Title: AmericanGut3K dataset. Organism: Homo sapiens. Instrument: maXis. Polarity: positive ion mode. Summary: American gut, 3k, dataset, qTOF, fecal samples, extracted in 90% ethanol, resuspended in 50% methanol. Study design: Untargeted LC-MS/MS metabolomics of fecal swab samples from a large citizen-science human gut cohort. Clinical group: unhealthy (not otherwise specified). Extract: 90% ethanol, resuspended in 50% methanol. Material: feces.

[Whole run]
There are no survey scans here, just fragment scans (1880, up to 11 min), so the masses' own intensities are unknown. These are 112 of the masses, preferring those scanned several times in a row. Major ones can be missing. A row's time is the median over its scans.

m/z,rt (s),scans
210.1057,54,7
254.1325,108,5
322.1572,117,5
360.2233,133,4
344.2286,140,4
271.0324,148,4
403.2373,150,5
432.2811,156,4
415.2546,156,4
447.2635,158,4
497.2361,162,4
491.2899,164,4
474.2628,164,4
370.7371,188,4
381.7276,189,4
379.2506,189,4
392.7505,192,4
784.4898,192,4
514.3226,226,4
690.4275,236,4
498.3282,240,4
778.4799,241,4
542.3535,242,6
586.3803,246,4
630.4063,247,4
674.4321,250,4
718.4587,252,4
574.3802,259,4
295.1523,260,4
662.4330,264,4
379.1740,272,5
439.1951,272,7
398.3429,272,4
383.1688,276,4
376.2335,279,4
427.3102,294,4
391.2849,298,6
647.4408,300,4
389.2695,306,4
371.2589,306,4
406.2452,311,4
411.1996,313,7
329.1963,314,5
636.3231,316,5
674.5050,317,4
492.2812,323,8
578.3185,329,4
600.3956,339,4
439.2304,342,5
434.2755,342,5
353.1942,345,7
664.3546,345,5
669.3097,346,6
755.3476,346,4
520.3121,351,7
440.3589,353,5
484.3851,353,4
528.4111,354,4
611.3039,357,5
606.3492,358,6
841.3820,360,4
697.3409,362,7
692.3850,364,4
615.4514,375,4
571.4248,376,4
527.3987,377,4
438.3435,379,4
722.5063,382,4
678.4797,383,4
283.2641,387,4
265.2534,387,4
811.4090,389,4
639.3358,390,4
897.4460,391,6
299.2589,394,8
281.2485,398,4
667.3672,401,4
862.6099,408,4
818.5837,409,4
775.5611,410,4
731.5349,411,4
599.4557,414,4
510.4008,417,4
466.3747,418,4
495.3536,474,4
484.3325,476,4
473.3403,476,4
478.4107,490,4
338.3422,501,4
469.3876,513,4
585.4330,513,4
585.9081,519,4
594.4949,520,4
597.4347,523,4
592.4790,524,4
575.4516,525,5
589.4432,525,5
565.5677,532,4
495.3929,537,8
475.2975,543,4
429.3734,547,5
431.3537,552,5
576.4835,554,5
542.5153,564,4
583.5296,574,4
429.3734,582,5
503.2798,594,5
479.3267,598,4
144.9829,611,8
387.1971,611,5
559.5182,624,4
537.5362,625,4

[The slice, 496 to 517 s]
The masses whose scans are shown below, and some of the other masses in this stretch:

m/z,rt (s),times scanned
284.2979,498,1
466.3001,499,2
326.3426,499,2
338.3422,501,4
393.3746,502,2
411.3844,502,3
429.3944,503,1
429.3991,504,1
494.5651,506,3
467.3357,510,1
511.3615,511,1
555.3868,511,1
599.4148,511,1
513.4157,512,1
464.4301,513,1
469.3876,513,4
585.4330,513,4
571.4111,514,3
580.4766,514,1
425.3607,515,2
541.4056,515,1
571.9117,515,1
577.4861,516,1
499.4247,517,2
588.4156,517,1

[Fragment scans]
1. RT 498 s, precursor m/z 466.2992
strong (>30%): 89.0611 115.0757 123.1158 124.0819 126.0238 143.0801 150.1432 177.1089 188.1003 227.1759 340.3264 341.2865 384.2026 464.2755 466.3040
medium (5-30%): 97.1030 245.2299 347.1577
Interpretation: Tentative composition C26H44NO4S+. This scan alone may not settle the call.

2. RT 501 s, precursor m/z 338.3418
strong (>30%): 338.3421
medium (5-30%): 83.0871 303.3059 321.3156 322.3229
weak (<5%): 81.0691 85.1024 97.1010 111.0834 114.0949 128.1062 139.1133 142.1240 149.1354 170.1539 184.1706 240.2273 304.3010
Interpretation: Likely formula C22H43NO ([M+H]+, ion C22H44NO+). This scan alone may not settle the call. Confidence 0.85.
Annotated peaks: 338.3421: C22H44NO+ precursor | 321.3156: C22H41O+ | 304.3010: C21H38N+ | 303.3059: C22H39+ | 170.1539: C10H20NO+ | 128.1062: C7H14NO+ | 97.1010: C7H13+ | 81.0691: C6H9+

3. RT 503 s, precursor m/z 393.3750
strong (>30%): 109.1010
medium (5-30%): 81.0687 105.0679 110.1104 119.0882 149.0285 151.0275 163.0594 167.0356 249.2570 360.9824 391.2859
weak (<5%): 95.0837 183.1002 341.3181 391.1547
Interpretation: Tentative composition C26H49O2+. This scan alone may not settle the call. Confidence 0.83.
Annotated peaks: 341.3181: C25H41+ | 249.2570: C18H33+ | 109.1010: C8H13+ | 81.0687: C6H9+

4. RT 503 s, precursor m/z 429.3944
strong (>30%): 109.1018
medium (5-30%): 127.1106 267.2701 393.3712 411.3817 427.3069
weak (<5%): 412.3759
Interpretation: Ion formula C26H53O4+; adduct and structure open. This scan alone may not settle the call. Confidence 0.91.
Annotated peaks: 411.3817: C26H51O3+ | 393.3712: C26H49O2+ | 127.1106: C8H15O+ | 109.1018: C8H13+

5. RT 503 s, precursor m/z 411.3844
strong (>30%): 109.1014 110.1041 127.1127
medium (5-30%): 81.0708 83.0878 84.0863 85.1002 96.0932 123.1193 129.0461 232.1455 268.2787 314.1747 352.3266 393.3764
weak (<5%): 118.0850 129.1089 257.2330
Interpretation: Ion formula C26H51O3+; adduct and structure open. This scan alone may not settle the call.

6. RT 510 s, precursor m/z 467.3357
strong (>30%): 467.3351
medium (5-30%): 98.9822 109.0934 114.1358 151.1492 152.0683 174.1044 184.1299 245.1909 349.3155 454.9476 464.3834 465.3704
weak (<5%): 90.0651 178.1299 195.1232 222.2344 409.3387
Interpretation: Tentative composition C27H47O6+. This scan alone may not settle the call.

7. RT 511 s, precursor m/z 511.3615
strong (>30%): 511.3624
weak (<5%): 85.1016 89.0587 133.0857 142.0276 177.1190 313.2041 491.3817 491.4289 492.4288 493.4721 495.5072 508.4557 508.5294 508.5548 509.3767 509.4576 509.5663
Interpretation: Tentative composition C27H52NaO7+. Another ion of the same compound would help confirm this.

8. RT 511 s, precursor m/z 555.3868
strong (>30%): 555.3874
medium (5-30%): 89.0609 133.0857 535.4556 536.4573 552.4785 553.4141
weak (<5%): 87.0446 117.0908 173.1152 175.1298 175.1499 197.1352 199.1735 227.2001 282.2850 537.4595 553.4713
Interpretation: Ion formula C29H56NaO8+; adduct and structure open. Another ion of the same compound would help confirm this.

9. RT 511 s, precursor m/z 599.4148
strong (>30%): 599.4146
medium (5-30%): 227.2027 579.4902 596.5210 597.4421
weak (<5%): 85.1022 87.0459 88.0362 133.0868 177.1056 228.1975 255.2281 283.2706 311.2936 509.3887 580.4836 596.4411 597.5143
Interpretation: Tentative composition C33H59O9+. This scan alone may not settle the call.

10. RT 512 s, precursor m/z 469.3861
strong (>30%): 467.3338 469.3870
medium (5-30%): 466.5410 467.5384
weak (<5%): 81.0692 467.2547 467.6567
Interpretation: Tentative composition C26H54NaO5+. Another ion of the same compound would help confirm this.

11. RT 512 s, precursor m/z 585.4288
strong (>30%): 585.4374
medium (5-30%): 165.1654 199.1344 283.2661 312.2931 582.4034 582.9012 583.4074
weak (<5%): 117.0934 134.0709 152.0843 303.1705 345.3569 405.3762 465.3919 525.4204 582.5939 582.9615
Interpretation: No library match. Formula: undetermined.

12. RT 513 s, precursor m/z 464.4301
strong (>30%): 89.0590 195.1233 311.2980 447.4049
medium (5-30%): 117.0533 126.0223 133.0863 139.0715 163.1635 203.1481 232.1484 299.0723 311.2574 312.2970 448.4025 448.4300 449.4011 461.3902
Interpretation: Tentative composition C26H58NO5+.

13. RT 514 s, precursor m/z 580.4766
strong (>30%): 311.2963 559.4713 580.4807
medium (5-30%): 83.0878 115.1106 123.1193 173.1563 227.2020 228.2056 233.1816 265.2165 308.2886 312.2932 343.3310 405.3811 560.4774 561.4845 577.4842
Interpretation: Tentative composition C31H66NO8+.

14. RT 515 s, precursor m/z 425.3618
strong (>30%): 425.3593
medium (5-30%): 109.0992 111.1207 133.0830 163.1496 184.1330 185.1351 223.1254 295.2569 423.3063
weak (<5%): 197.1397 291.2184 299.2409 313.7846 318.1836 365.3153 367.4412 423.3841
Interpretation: Tentative composition C26H49O4+. This scan alone may not settle the call.

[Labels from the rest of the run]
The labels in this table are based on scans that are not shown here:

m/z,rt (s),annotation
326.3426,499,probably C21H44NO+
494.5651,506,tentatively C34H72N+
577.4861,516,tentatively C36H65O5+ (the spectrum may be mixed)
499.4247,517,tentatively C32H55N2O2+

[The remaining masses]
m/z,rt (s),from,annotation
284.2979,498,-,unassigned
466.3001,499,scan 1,tentatively C26H44NO4S+
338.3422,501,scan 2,probably C22H43NO [M+H]+
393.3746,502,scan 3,tentatively C26H49O2+
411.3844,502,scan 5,probably C26H51O3+
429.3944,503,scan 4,probably C26H53O4+
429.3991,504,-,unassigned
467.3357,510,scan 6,tentatively C27H47O6+
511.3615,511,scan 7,tentatively C27H52NaO7+
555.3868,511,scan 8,probably C29H56NaO8+
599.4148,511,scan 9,tentatively C33H59O9+
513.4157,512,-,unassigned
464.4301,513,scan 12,tentatively C26H58NO5+
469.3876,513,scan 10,tentatively C26H54NaO5+
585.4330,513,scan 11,unassigned
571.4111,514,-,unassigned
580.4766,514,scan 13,tentatively C31H66NO8+
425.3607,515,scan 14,tentatively C26H49O4+
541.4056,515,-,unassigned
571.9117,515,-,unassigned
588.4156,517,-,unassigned